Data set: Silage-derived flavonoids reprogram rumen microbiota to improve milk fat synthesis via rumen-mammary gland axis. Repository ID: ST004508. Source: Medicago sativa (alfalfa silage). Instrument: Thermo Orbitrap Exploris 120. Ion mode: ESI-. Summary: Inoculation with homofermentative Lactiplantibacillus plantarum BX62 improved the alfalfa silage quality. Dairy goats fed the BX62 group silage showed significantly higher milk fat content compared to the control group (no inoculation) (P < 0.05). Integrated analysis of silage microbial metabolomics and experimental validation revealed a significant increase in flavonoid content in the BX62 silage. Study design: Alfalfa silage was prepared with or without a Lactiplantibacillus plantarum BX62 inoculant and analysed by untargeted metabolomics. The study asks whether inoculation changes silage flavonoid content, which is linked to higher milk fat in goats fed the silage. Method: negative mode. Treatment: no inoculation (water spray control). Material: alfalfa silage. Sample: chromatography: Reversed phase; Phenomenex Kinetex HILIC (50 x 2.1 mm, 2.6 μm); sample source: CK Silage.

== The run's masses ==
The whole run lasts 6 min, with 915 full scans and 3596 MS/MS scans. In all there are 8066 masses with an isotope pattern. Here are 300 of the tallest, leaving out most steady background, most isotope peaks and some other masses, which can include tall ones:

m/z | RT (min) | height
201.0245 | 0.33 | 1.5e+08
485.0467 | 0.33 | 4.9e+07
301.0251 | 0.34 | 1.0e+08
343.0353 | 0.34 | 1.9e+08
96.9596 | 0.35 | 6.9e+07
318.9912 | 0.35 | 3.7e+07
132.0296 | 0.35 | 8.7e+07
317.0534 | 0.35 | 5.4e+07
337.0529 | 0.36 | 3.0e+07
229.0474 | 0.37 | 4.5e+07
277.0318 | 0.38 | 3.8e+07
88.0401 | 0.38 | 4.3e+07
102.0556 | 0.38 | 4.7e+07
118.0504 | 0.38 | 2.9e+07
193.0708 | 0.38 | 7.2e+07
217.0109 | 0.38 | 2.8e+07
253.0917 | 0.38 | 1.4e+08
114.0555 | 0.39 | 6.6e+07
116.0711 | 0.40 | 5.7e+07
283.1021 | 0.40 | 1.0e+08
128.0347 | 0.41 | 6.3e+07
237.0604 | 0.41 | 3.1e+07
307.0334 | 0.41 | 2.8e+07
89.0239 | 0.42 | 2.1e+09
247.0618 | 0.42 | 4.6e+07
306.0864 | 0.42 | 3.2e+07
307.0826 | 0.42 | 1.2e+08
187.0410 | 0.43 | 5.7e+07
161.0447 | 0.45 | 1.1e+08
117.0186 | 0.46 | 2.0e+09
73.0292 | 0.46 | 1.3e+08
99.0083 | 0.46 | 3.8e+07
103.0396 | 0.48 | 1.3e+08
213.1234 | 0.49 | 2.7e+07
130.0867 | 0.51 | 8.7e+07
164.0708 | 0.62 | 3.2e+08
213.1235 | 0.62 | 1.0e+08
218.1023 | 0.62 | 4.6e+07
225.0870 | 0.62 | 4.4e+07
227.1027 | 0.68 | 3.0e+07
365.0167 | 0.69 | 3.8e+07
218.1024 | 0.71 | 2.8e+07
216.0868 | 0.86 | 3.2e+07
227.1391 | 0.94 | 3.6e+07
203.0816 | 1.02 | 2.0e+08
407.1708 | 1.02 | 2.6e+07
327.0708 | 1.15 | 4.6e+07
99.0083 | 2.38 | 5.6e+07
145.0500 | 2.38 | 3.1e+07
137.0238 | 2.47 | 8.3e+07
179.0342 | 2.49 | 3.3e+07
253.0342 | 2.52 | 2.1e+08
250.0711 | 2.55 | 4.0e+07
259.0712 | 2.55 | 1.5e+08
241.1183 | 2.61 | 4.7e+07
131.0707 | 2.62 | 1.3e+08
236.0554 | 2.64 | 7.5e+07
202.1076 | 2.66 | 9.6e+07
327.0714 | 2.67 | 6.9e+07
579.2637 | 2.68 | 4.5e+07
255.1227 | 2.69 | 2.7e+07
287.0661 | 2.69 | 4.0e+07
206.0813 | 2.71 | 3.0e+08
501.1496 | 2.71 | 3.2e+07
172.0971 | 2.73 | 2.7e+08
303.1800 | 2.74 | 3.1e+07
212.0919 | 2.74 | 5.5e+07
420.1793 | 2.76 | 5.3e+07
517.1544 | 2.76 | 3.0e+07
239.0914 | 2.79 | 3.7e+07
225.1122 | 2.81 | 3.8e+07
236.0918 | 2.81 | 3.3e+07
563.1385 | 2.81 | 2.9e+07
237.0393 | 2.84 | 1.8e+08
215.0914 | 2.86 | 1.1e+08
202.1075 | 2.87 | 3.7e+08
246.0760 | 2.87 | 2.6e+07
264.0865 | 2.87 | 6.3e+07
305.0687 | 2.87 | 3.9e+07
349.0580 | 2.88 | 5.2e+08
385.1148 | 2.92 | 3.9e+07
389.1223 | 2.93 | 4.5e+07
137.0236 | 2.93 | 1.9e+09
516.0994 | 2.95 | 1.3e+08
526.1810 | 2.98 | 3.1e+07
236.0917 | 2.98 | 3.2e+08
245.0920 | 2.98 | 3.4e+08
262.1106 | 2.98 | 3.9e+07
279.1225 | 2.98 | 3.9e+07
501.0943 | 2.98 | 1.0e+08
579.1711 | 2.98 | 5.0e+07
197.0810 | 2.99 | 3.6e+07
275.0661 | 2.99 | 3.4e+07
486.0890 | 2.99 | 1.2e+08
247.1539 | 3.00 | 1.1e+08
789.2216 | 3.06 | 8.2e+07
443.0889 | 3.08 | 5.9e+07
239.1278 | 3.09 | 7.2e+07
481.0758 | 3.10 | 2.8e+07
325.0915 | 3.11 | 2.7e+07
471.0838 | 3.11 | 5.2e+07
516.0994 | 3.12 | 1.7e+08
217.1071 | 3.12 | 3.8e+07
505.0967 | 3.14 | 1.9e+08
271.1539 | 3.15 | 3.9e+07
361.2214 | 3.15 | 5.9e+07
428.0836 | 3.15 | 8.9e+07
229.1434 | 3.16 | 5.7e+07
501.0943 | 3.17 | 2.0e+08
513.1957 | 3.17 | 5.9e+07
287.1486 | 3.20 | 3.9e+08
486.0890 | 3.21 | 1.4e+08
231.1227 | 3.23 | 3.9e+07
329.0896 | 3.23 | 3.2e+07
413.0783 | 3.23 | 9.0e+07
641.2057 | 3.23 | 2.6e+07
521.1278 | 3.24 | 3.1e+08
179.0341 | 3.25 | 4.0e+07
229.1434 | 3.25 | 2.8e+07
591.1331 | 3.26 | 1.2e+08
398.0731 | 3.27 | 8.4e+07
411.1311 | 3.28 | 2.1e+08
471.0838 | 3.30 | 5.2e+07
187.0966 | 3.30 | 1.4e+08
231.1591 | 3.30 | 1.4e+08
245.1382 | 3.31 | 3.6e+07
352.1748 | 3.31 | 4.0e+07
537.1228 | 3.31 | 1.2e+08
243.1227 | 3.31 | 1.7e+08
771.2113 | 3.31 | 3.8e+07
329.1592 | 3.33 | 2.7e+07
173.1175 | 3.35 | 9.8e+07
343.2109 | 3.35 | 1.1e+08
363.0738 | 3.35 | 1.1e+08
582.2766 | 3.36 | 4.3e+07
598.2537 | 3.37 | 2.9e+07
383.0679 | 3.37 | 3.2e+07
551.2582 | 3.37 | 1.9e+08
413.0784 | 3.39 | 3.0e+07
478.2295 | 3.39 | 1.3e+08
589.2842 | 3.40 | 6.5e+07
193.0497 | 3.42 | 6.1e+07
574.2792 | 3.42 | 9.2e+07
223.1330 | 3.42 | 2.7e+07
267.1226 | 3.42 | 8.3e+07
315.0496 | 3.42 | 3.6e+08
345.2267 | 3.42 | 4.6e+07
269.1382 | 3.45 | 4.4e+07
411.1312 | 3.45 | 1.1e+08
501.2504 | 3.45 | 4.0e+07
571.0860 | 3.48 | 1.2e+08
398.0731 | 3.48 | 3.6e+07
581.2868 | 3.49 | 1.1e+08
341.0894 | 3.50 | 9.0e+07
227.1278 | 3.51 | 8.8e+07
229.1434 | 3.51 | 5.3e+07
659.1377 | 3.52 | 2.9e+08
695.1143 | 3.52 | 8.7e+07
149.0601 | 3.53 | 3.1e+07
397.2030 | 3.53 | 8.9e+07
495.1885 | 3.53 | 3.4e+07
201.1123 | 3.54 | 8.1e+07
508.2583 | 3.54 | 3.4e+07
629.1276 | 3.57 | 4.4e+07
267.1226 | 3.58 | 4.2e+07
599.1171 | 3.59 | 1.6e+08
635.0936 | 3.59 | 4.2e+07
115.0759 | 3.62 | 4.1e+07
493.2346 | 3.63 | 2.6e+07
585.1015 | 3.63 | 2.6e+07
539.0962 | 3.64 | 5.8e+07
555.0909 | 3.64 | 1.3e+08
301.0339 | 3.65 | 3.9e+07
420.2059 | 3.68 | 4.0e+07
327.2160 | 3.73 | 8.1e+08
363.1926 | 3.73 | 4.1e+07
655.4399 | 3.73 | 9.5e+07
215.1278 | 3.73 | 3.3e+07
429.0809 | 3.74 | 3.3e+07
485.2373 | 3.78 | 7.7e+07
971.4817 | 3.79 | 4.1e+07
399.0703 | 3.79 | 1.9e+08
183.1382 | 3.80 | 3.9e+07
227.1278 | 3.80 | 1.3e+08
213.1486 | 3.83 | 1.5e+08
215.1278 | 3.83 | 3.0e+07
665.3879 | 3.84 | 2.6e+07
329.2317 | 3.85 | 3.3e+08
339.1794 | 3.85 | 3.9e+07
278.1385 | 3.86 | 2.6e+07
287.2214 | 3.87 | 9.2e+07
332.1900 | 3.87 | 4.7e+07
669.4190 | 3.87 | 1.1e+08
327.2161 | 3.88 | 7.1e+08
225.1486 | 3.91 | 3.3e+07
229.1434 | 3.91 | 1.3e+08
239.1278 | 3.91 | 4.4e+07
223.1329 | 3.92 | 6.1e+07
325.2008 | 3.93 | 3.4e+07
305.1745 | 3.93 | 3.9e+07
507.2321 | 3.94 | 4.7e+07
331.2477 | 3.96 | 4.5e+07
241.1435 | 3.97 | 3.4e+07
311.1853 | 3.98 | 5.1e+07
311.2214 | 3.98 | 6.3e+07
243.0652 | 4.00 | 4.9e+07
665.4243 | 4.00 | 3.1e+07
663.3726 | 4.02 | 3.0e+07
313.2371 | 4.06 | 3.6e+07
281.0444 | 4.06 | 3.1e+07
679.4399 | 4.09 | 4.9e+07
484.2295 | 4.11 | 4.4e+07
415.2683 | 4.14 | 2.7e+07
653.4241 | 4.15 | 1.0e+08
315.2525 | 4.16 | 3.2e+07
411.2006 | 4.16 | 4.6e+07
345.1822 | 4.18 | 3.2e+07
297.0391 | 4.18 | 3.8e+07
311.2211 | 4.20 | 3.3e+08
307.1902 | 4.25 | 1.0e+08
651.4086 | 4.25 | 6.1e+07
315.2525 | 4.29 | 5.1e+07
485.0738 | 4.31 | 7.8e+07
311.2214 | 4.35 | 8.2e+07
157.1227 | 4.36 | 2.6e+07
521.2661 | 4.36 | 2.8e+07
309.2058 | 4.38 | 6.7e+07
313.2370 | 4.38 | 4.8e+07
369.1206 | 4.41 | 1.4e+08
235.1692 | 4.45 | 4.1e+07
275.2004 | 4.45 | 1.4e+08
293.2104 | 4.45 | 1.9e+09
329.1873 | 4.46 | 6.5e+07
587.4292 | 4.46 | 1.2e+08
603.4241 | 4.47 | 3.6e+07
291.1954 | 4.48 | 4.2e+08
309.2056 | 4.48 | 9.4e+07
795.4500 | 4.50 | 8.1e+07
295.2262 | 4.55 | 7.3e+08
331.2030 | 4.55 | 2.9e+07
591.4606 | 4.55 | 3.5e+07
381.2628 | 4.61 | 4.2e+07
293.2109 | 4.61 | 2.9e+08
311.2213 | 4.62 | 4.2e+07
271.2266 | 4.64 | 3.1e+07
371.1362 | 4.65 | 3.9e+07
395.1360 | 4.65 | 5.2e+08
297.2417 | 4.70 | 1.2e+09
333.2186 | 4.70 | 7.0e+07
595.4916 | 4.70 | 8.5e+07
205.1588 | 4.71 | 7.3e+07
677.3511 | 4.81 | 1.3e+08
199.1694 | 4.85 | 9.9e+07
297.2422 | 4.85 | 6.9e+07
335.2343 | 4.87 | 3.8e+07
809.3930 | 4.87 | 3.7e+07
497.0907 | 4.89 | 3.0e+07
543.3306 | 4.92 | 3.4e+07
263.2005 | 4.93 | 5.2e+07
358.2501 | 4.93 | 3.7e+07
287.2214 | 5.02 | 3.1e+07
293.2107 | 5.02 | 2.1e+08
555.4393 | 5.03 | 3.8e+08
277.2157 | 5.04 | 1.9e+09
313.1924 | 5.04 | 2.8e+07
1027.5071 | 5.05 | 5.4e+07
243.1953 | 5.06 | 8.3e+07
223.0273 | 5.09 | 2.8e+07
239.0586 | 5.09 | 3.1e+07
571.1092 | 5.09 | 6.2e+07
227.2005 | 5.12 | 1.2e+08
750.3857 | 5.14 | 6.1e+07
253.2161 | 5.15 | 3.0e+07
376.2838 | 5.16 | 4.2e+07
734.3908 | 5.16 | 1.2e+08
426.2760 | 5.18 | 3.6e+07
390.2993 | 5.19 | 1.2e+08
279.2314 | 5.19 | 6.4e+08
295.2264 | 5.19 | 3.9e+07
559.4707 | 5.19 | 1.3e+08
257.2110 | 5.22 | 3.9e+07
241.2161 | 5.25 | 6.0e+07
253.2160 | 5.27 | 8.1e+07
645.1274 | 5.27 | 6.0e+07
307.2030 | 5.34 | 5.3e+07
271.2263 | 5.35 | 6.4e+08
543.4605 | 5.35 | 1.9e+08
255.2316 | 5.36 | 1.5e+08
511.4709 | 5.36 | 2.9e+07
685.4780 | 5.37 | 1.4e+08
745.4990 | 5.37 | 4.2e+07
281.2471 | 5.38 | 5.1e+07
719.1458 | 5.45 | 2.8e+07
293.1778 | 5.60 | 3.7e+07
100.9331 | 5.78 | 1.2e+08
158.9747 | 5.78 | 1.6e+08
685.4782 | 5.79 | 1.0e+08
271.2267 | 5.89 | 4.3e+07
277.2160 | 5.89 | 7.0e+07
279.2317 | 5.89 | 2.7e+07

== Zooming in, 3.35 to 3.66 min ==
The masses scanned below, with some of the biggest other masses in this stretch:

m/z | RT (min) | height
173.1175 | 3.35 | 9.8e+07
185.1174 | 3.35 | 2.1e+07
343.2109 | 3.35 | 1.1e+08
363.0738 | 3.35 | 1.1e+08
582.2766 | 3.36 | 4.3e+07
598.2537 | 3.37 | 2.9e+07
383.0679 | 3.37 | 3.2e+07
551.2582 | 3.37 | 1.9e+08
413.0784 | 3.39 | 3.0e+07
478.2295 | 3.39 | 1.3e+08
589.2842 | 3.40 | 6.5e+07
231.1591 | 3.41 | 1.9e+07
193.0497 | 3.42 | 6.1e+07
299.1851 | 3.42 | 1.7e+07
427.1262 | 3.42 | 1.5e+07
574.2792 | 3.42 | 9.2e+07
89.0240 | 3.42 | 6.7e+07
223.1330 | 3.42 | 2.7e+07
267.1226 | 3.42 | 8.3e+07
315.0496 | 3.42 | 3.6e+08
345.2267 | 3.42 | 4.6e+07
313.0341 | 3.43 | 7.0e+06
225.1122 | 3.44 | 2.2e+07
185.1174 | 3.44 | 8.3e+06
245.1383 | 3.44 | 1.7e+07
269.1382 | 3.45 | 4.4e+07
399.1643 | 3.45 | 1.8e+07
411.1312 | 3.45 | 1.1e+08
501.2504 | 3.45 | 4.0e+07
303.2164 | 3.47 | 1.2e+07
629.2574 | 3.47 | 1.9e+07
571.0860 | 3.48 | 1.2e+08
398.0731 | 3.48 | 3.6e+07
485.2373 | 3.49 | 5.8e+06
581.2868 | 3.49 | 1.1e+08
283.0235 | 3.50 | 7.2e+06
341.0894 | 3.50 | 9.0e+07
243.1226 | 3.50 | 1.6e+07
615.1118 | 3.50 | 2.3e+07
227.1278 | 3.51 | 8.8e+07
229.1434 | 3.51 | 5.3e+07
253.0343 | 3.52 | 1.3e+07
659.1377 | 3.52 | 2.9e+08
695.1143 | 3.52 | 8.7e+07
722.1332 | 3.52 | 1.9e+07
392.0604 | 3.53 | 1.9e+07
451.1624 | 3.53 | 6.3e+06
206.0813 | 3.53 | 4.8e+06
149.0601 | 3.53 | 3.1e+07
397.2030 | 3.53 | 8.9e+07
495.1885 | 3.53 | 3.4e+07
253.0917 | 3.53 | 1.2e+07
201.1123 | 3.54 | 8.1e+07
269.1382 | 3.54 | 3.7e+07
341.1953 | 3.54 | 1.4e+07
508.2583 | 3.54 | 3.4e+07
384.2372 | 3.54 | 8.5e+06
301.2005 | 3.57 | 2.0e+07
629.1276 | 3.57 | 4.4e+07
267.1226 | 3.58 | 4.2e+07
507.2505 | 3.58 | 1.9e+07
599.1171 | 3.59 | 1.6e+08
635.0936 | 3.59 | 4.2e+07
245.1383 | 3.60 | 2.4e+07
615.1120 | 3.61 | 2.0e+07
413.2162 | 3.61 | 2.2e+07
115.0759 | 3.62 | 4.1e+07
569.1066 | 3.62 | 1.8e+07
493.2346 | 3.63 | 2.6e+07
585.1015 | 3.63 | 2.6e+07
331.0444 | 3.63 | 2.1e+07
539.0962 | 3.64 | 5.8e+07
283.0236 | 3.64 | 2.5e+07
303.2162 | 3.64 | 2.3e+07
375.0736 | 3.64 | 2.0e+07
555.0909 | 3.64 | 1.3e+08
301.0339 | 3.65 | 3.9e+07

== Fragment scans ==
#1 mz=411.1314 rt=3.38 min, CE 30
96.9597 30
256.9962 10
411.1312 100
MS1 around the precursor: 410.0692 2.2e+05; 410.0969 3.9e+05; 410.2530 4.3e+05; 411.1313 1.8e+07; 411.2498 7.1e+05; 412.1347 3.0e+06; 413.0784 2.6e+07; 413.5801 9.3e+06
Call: C16H27O10S-; most likely C16H28O10S as [M-H]-. No structure assigned.
Peak formulas, by exact mass:
  96.9597: HO4S-
  256.9962: C6H9O9S-
  411.1312: precursor

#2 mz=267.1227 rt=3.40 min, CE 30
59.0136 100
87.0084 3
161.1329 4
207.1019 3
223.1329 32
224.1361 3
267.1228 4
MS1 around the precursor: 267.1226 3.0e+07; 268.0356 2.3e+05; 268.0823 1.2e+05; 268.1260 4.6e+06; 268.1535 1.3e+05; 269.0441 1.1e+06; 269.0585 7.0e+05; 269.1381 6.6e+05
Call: Ion formula C14H19O5-; adduct and structure open.
Peak formulas, by exact mass:
  59.0136: C2H3O2-
  223.1329: C13H19O3- loss of CO2
  267.1228: precursor

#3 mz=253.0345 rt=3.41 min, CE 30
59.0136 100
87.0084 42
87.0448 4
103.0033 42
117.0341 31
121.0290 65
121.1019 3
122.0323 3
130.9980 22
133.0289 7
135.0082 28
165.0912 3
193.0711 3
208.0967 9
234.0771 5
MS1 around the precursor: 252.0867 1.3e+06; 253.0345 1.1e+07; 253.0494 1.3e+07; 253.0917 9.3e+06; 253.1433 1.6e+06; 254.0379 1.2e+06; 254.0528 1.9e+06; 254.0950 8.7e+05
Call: Ion formula C11H9O7-; adduct and structure open. Class: Benzene and substituted derivatives.
Peak formulas, by exact mass:
  59.0136: C2H3O2-
  87.0084: C3H3O3-
  103.0033: C3H3O4-
  117.0341: C8H5O-
  121.0290: C7H5O2-
  130.9980: C4H3O5-
  133.0289: C8H5O2-

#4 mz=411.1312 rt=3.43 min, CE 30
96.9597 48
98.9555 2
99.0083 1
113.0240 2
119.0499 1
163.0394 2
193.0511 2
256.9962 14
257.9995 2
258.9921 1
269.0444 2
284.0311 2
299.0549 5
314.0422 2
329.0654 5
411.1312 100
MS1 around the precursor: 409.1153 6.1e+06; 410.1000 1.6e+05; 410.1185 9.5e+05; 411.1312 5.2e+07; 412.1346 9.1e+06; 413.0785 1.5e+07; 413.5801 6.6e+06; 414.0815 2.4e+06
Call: C16H27O10S-; most likely C16H28O10S as [M-H]-. No structure assigned.
Peak formulas, by exact mass:
  96.9597: HO4S-
  163.0394: C9H7O3-
  256.9962: C6H9O9S-
  411.1312: precursor

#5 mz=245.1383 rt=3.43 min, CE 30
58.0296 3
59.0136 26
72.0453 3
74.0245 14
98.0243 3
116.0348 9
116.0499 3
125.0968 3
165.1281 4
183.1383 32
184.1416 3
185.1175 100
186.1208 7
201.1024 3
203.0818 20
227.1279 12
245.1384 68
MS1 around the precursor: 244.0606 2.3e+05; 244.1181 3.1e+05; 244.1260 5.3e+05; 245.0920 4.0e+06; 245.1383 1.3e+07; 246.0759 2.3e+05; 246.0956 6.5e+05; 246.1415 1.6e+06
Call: Ion formula C12H21O5-; adduct and structure open. Class: Hydroxy acids and derivatives.
Peak formulas, by exact mass:
  59.0136: C2H3O2-
  183.1383: C11H19O2- loss of CH2O3
  185.1175: C10H17O3- loss of C2H4O2
  227.1279: C12H19O4- loss of H2O
  245.1384: precursor

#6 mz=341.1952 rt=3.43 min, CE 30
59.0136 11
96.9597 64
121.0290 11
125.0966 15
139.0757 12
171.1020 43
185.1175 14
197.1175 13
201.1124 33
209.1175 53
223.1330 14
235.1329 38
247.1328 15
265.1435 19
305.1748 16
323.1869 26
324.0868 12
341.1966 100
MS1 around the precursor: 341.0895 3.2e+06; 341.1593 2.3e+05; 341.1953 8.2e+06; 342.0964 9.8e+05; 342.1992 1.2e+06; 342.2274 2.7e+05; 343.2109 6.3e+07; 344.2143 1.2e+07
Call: C18H29O6-; most likely C18H30O6 as [M-H]-. No structure assigned.
Peak formulas, by exact mass:
  59.0136: C2H3O2-
  121.0290: C7H5O2-
  125.0966: C8H13O-
  139.0757: C8H11O2-
  171.1020: C9H15O3-
  185.1175: C10H17O3-
  197.1175: C11H17O3-
  201.1124: C10H17O4-
  209.1175: C12H17O3-
  223.1330: C13H19O3-
  235.1329: C14H19O3-
  247.1328: C15H19O3-
  265.1435: C15H21O4- loss of C3H8O2
  305.1748: C18H25O4- loss of 2 H2O
  341.1966: precursor

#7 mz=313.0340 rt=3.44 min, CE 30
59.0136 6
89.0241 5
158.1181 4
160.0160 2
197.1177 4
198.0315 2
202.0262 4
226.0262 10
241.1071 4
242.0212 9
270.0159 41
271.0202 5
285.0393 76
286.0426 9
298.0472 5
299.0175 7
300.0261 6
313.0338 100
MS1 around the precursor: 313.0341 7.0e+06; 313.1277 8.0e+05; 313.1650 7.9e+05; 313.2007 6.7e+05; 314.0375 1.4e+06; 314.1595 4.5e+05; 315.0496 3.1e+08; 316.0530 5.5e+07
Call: C16H9O7-; most likely C16H10O7 as [M-H]-. No structure assigned.
Peak formulas, by exact mass:
  285.0393: C15H9O6- loss of CO
  313.0338: precursor

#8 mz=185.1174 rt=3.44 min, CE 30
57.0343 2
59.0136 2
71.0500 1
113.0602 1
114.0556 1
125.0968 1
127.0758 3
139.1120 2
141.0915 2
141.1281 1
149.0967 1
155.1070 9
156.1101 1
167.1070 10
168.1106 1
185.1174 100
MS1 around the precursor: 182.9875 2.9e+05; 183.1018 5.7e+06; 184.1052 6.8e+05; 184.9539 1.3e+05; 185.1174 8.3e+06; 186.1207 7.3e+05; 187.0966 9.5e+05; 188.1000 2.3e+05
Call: Comes out with scan 5, which has this ion among its fragments, so it may be a piece broken off in the ion source. From this scan alone: Ion formula C10H17O3-; adduct and structure open. May be an in-source fragment.
Peak formulas, by exact mass:
  57.0343: C3H5O-
  59.0136: C2H3O2-
  71.0500: C4H7O-
  113.0602: C6H9O2- loss of C4H8O
  125.0968: C8H13O- loss of C2H4O2
  127.0758: C7H11O2- loss of C3H6O
  139.1120: C9H15O- loss of CH2O2
  141.0915: C8H13O2- loss of C2H4O
  141.1281: C9H17O- loss of CO2
  149.0967: C10H13O- loss of 2 H2O
  155.1070: C9H15O2- loss of CH2O
  167.1070: C10H15O2- loss of H2O
  185.1174: precursor

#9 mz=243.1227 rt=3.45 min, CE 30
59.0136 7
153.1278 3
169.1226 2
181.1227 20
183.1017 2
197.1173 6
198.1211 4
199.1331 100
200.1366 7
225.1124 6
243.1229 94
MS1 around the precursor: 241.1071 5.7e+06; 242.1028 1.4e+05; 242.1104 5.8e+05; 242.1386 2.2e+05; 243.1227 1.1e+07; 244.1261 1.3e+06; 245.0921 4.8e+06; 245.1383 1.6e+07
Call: Ion formula C12H19O5-; adduct and structure open.
Peak formulas, by exact mass:
  59.0136: C2H3O2-
  181.1227: C11H17O2- loss of CH2O3
  197.1173: C11H17O3- loss of CH2O2
  199.1331: C11H19O3- loss of CO2
  225.1124: C12H17O4- loss of H2O
  243.1229: precursor

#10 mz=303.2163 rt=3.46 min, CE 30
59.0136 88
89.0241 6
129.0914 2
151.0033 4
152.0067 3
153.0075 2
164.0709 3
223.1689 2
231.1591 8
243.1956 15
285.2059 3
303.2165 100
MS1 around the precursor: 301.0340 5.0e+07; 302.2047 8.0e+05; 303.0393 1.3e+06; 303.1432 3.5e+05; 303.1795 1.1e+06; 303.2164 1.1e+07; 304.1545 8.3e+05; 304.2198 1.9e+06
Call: Ion formula C16H31O5-; adduct and structure open.
Peak formulas, by exact mass:
  59.0136: C2H3O2-
  89.0241: C3H5O3-
  231.1591: C12H23O4- loss of C4H8O
  243.1956: C14H27O3- loss of C2H4O2
  303.2165: precursor

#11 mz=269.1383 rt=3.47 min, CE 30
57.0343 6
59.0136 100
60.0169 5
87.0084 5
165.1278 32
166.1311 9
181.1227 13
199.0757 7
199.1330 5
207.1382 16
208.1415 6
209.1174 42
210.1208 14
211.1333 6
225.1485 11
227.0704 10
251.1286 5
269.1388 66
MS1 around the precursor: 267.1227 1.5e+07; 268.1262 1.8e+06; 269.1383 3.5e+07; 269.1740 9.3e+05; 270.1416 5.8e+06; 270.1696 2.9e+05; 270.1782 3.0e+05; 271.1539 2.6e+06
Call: Ion formula C14H21O5-; adduct and structure open.
Peak formulas, by exact mass:
  57.0343: C3H5O-
  59.0136: C2H3O2-
  87.0084: C3H3O3-
  165.1278: C11H17O-
  181.1227: C11H17O2- loss of C3H4O3
  199.0757: C13H11O2-
  199.1330: C11H19O3- loss of C3H2O2
  207.1382: C13H19O2- loss of CH2O3
  209.1174: C12H17O3- loss of C2H4O2
  211.1333: C12H19O3- loss of C2H2O2
  225.1485: C13H21O3- loss of CO2
  251.1286: C14H19O4- loss of H2O
  269.1388: precursor

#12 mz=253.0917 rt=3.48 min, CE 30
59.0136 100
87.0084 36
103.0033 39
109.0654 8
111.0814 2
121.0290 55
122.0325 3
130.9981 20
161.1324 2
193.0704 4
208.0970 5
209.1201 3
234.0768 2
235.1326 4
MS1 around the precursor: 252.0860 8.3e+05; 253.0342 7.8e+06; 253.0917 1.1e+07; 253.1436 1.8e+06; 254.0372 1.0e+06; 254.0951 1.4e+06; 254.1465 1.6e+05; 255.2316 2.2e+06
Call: Ion formula C9H17O8-; adduct and structure open.
Chance of each structure for C7H14O6 [M+CH3COO]-:
  Quebrachitol, COC1C(O)C(O)C(O)C(O)C1O, p=0.10
  Methyl beta-galactoside, COC1OC(CO)C(O)C(O)C1O, p=0.04
  something else, p=0.86
Peak formulas, by exact mass:
  59.0136: C2H3O2-
  87.0084: C3H3O3-
  103.0033: C3H3O4-
  109.0654: C7H9O-
  121.0290: C7H5O2-
  130.9981: C4H3O5-

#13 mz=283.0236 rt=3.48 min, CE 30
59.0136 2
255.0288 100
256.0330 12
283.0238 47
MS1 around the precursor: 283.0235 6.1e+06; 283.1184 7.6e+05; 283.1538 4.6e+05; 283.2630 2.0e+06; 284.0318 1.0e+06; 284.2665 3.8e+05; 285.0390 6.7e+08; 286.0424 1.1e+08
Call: C15H7O6-; most likely C15H8O6 as [M-H]-. No structure assigned.

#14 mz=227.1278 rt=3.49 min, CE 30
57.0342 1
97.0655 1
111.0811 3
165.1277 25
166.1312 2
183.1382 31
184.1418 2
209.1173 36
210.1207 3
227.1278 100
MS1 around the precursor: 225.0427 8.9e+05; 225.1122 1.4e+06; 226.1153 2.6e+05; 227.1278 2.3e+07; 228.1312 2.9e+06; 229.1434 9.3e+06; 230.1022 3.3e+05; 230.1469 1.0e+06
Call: Ion formula C12H19O4-; adduct and structure open. Class: Fatty Acyls.
Peak formulas, by exact mass:
  111.0811: C7H11O-
  165.1277: C11H17O- loss of CH2O3
  183.1382: C11H19O2- loss of CO2
  209.1173: C12H17O3- loss of H2O
  227.1278: precursor

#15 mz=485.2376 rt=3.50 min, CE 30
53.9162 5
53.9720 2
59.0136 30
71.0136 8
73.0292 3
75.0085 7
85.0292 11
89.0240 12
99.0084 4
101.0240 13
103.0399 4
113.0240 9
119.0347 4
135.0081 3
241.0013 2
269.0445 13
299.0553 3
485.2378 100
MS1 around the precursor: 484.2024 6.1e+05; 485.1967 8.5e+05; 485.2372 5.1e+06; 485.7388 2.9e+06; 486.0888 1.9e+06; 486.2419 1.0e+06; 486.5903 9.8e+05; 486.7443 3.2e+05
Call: Low-mass fragments fit 119.0347 C4H7O4-, 113.0240 C5H5O3-, 103.0399 C4H7O3-, 101.0240 C4H5O3-, 99.0084 C4H3O3-, 89.0240 C3H5O3-, 85.0292 C4H5O2-, 75.0085 C2H3O3-, 73.0292 C3H5O2-, 71.0136 C3H3O2-, 59.0136 C2H3O2-. Often a marker: 113.0240 (hexuronic acid or hexose fragment), 89.0240 (lactate); isomers are possible.

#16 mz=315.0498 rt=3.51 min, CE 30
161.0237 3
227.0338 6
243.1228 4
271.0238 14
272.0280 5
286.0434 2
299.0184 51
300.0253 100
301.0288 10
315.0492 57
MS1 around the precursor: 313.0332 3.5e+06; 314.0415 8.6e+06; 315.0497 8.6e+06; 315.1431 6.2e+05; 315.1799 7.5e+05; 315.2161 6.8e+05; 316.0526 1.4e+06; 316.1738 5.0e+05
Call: [M-H]- of C16H12O7; probably Isorhamnetin, COc1cc(-c2oc3cc(O)cc(O)c3c(=O)c2O)ccc1O or a near isomer. Class: Flavonoids.
Chance of each structure for C16H12O7 [M-H]-:
  Isorhamnetin, COc1cc(-c2oc3cc(O)cc(O)c3c(=O)c2O)ccc1O, p=0.27
  Tamarixetin, COc1ccc(-c2oc3cc(O)cc(O)c3c(=O)c2O)cc1O, p=0.14
  3-O-methylquercetin, COc1c(-c2ccc(O)c(O)c2)oc2cc(O)cc(O)c2c1=O, p=0.03
  something else, p=0.56
Peak formulas, by exact mass:
  227.0338: C13H7O4- loss of C3H4O3
  300.0253: C15H8O7-•
  315.0492: precursor

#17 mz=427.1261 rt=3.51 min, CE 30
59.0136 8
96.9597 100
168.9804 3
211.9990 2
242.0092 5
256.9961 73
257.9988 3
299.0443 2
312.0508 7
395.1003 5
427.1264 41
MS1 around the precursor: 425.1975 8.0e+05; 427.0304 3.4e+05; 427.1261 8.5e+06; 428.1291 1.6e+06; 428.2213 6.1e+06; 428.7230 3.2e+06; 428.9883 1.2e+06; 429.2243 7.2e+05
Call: Ion formula probably C16H27O11S-.
Peak formulas, by exact mass:
  59.0136: C2H3O2-
  96.9597: HO4S-
  256.9961: C6H9O9S-
  395.1003: C15H23O10S- loss of CH4O
  427.1264: precursor

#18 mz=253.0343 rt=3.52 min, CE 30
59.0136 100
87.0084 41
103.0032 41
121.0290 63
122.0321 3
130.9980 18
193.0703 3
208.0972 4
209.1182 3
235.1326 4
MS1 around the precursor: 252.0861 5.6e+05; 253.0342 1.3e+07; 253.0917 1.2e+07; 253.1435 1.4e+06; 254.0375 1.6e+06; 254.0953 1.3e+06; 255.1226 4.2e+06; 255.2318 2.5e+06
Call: [M-H]- of C11H10O7; best candidate, uncertain: Benzoyl meso-tartaric acid, O=C(OC(C(=O)O)C(O)C(=O)O)c1ccccc1. Class: Benzene and substituted derivatives. The spectrum may be mixed.
Chance of each structure for C11H10O7 [M-H]-:
  Benzoyl meso-tartaric acid, O=C(OC(C(=O)O)C(O)C(=O)O)c1ccccc1, p=0.67
  4-benzoyloxy-2,3-dihydroxy-4-oxobutanoic acid, O=C(OC(=O)C(O)C(O)C(=O)O)c1ccccc1, p=0.08
  something else, p=0.25
Peak formulas, by exact mass:
  59.0136: C2H3O2-
  87.0084: C3H3O3-
  103.0032: C3H3O4-
  121.0290: C7H5O2-
  130.9980: C4H3O5-

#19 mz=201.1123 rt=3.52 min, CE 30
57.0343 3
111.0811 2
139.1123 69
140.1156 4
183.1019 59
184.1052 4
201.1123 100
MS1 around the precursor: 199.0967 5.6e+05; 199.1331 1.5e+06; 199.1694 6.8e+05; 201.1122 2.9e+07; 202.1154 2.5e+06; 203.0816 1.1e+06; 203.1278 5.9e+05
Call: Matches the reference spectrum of Sebacic acid. Formula C10H18O4, ion [M-H]-, structure O=C(O)CCCCCCCCC(=O)O. In shorthand, FA 10:1;O2. Belongs to Fatty Acyls.
Peak formulas, by exact mass:
  57.0343: C3H5O-
  111.0811: C7H11O- loss of C3H6O3
  139.1123: C9H15O- loss of CH2O3
  183.1019: C10H15O3- loss of H2O
  201.1123: precursor

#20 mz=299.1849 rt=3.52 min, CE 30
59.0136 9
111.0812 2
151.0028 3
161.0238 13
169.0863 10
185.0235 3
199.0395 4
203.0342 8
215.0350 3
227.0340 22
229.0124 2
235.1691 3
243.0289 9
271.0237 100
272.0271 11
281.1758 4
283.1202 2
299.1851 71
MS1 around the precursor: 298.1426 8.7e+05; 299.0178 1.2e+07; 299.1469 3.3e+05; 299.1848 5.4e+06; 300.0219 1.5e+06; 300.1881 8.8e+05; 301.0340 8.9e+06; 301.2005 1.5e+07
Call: Ion formula C16H27O5-; adduct and structure open. A better scan would help confirm this. The spectrum may be mixed.

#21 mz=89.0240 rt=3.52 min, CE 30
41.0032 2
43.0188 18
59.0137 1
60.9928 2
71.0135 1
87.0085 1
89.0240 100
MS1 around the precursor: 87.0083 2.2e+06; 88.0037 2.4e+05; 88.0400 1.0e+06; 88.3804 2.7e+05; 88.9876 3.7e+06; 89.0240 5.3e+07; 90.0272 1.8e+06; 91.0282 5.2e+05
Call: Ion formula C3H5O3-; adduct and structure open.
Peak formulas, by exact mass:
  41.0032: C2HO- loss of CH4O2
  43.0188: C2H3O- loss of CH2O2
  60.9928: CHO3- loss of C2H4
  71.0135: C3H3O2- loss of H2O
  89.0240: precursor

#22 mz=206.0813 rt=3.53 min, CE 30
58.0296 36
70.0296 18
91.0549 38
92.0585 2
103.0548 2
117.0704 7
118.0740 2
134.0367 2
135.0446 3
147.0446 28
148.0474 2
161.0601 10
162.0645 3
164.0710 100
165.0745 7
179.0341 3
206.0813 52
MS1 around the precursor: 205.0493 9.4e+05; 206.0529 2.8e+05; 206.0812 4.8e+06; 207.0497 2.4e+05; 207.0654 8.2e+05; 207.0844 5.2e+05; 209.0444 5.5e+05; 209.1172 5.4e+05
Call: [M-H]- of N-acetylphenylalanine (C11H13NO3); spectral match. CC(=O)NC(Cc1ccccc1)C(=O)O Isomers are not excluded. Compound class: Organic acids and derivatives / Carboxylic acids and derivatives.
Peak formulas, by exact mass:
  58.0296: C2H4NO-
  70.0296: C3H4NO-
  91.0549: C7H7- from *Cc1ccccc1
  147.0446: C9H7O2- from *C(Cc1ccccc1)C(=O)O
  164.0710: C9H10NO2- loss of C2H2O
  206.0813: precursor

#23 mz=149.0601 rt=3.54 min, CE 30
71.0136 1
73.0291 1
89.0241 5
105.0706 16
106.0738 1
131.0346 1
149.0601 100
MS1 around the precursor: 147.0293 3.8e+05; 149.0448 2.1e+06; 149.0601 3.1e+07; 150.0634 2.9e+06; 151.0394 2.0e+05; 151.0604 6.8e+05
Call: C9H9O2-; most likely C9H10O2 as [M-H]-. No structure assigned.
Chance of each structure for C9H10O2 [M-H]-:
  Hydrocinnamic acid, O=C(O)CCc1ccccc1, p=0.22
  2,4-dimethylbenzoic acid, Cc1ccc(C(=O)O)c(C)c1, p=0.10
  3,4-Dimethylbenzoic acid, Cc1ccc(C(=O)O)cc1C, p=0.09
  2,3-dimethylbenzoic acid, Cc1cccc(C(=O)O)c1C, p=0.08
  3,5-dimethylbenzoic acid, Cc1cc(C)cc(C(=O)O)c1, p=0.06
  something else, p=0.45
Peak formulas, by exact mass:
  71.0136: C3H3O2- loss of C6H6
  105.0706: C8H9- loss of CO2
  149.0601: precursor

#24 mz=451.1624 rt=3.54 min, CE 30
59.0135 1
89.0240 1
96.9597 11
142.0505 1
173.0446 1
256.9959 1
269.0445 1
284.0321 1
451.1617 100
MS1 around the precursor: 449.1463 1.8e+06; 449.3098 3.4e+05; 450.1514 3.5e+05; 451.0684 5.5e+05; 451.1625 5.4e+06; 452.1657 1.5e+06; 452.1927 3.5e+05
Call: Low-mass fragments fit 173.0446 C7H9O5-, 89.0240 C3H5O3-, 59.0135 C2H3O2-.

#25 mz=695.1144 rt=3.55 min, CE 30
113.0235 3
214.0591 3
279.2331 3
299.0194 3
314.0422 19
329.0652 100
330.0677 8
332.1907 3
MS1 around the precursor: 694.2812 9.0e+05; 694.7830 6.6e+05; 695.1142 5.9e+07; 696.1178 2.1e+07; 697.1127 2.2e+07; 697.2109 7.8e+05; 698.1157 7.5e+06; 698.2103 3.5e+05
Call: Ion formula C34H28ClO14-; adduct and structure open. Another ion of the same compound would help confirm this.
Peak formulas, by exact mass:
  314.0422: C16H10O7-•
  329.0652: C17H13O7-

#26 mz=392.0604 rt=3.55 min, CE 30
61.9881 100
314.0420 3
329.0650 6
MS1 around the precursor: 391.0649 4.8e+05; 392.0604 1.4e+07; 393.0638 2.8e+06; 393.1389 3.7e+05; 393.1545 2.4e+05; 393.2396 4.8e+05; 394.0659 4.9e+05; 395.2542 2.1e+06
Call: Precursor ion composition C17H14NO10-; no structure assigned.

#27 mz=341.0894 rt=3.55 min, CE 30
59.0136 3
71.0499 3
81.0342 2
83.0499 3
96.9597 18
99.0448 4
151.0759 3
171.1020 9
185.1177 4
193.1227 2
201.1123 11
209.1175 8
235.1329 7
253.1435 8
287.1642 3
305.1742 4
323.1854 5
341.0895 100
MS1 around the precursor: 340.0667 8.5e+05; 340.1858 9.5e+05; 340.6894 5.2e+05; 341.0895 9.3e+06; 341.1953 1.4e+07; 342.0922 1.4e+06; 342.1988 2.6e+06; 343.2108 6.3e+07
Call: C12H21O9S-; most likely C12H22O9S as [M-H]-. No structure assigned. A better scan would help confirm this. The spectrum may be mixed.
Peak formulas, by exact mass:
  59.0136: C2H3O2-
  71.0499: C4H7O-
  81.0342: C5H5O-
  83.0499: C5H7O-
  96.9597: HO4S-
  99.0448: C5H7O2-
  151.0759: C9H11O2-
  171.1020: C9H15O3-
  185.1177: C10H17O3-
  201.1123: C10H17O4-
  341.0895: precursor

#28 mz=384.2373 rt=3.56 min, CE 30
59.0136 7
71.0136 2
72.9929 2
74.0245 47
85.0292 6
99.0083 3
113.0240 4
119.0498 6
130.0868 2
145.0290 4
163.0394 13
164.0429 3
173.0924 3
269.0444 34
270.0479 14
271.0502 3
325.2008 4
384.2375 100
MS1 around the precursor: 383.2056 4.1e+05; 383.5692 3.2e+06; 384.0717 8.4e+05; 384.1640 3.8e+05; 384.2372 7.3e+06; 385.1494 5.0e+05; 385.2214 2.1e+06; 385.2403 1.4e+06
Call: C20H34NO6-; most likely C20H35NO6 as [M-H]-. No structure assigned. Class: Carboxylic acids and derivatives.
Peak formulas, by exact mass:
  59.0136: C2H3O2-
  71.0136: C3H3O2-
  72.9929: C2HO3-
  74.0245: C2H4NO2-
  85.0292: C4H5O2-
  99.0083: C4H3O3-
  113.0240: C5H5O3-
  119.0498: C8H7O-
  130.0868: C6H12NO2-
  145.0290: C9H5O2-
  163.0394: C9H7O3-
  325.2008: C18H29O5- loss of C2H5NO
  384.2375: precursor

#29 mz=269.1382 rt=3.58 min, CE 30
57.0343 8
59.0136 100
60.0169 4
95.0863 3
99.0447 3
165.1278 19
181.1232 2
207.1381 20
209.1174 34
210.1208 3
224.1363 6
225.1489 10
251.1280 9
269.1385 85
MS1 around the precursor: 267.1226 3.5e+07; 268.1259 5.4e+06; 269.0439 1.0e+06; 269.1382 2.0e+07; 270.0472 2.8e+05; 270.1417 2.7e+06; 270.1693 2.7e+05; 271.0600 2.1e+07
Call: Ion formula C14H21O5-; adduct and structure open.
Peak formulas, by exact mass:
  57.0343: C3H5O-
  59.0136: C2H3O2-
  165.1278: C11H17O-
  207.1381: C13H19O2- loss of CH2O3
  209.1174: C12H17O3- loss of C2H4O2
  225.1489: C13H21O3- loss of CO2
  251.1280: C14H19O4- loss of H2O
  269.1385: precursor

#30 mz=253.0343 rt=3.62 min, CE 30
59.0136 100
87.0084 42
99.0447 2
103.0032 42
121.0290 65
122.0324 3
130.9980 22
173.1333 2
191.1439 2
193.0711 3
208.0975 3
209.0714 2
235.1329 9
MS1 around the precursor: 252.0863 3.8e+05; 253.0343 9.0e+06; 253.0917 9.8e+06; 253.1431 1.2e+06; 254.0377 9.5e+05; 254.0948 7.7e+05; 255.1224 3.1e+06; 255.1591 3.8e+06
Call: Ion formula C11H9O7-; adduct and structure open. Class: Benzene and substituted derivatives.
Peak formulas, by exact mass:
  59.0136: C2H3O2-
  87.0084: C3H3O3-
  103.0032: C3H3O4-
  121.0290: C7H5O2-
  130.9980: C4H3O5-

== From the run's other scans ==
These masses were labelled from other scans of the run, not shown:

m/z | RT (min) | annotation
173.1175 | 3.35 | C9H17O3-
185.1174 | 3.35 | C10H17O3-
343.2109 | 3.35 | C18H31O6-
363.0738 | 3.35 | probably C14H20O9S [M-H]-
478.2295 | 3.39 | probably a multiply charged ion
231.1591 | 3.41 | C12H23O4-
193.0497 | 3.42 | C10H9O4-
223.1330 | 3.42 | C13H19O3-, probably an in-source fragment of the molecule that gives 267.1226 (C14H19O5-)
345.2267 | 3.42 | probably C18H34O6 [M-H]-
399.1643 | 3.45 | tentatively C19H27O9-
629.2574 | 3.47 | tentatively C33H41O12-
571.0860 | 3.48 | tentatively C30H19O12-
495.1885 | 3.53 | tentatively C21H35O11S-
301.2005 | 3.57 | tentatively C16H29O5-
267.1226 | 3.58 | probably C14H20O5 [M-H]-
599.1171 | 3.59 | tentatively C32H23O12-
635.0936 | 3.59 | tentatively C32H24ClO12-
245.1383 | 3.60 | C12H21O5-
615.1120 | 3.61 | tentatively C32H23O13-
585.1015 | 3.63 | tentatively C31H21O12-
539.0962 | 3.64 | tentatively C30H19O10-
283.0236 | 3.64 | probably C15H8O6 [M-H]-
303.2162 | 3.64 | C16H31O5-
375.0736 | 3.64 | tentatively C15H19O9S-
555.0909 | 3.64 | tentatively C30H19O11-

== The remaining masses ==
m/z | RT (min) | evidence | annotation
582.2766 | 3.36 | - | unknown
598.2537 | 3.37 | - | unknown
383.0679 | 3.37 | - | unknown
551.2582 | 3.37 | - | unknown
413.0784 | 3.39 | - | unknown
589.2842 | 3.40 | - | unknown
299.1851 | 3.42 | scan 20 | probably C16H27O5- (the spectrum may be mixed)
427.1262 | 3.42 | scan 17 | tentatively C16H27O11S-
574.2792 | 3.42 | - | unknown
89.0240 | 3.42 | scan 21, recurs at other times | C3H5O3- (perhaps background, or a peak's tail)
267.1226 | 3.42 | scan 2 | C14H19O5-
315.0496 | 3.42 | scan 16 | likely Isorhamnetin or an isomer, C16H12O7 [M-H]-
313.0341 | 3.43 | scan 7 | probably C16H10O7 [M-H]-
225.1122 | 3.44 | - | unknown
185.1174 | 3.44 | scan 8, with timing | C10H17O3-, probably an in-source fragment of the molecule that gives 245.1383 (C12H21O5-)
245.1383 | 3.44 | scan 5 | C12H21O5-
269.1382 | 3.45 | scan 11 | C14H21O5-
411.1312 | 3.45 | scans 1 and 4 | probably C16H28O10S [M-H]-
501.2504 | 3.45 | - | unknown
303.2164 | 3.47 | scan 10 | C16H31O5-
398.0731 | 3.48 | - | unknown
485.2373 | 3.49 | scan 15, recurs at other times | unknown (perhaps background, or a peak's tail)
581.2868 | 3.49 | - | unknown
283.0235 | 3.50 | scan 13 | probably C15H8O6 [M-H]-
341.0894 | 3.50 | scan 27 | probably C12H22O9S [M-H]- (the spectrum may be mixed)
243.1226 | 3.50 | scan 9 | C12H19O5-
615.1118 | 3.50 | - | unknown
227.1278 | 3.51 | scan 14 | C12H19O4-
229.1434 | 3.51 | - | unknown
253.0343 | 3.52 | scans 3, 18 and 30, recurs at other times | tentatively Benzoyl meso-tartaric acid, C11H10O7 [M-H]- (the spectrum may be mixed) (perhaps background, or a peak's tail)
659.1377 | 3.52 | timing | probably [M-H]- of the molecule that gives 695.1143 (C34H28O14)
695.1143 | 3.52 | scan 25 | probably C34H28ClO14-, which with 659.1377 and 722.1332 fits [M+Cl]- of C34H28O14
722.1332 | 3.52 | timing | probably [M+NO3]- of the molecule that gives 695.1143 (C34H28O14)
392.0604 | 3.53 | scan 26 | C17H14NO10-
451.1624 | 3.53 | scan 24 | unknown
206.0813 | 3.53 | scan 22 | putatively N-acetylphenylalanine, C11H13NO3 [M-H]-
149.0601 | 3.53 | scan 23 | probably C9H10O2 [M-H]-
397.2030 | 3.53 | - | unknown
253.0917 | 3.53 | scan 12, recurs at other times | C9H17O8- (perhaps background, or a peak's tail)
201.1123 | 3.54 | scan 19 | putatively Sebacic acid, C10H18O4 [M-H]-
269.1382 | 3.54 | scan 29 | C14H21O5-
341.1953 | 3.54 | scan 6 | probably C18H30O6 [M-H]-
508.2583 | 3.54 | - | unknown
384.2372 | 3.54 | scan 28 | probably C20H35NO6 [M-H]-
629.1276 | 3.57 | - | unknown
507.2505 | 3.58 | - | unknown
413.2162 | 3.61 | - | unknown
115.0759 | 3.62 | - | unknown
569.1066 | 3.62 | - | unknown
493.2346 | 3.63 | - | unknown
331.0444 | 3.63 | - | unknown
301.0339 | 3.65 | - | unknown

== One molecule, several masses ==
- At 3.52 min, 3 masses probably come from one molecule, C34H28O14: 695.1143 [M+Cl]-, 659.1377 [M-H]- and 722.1332 [M+NO3]-.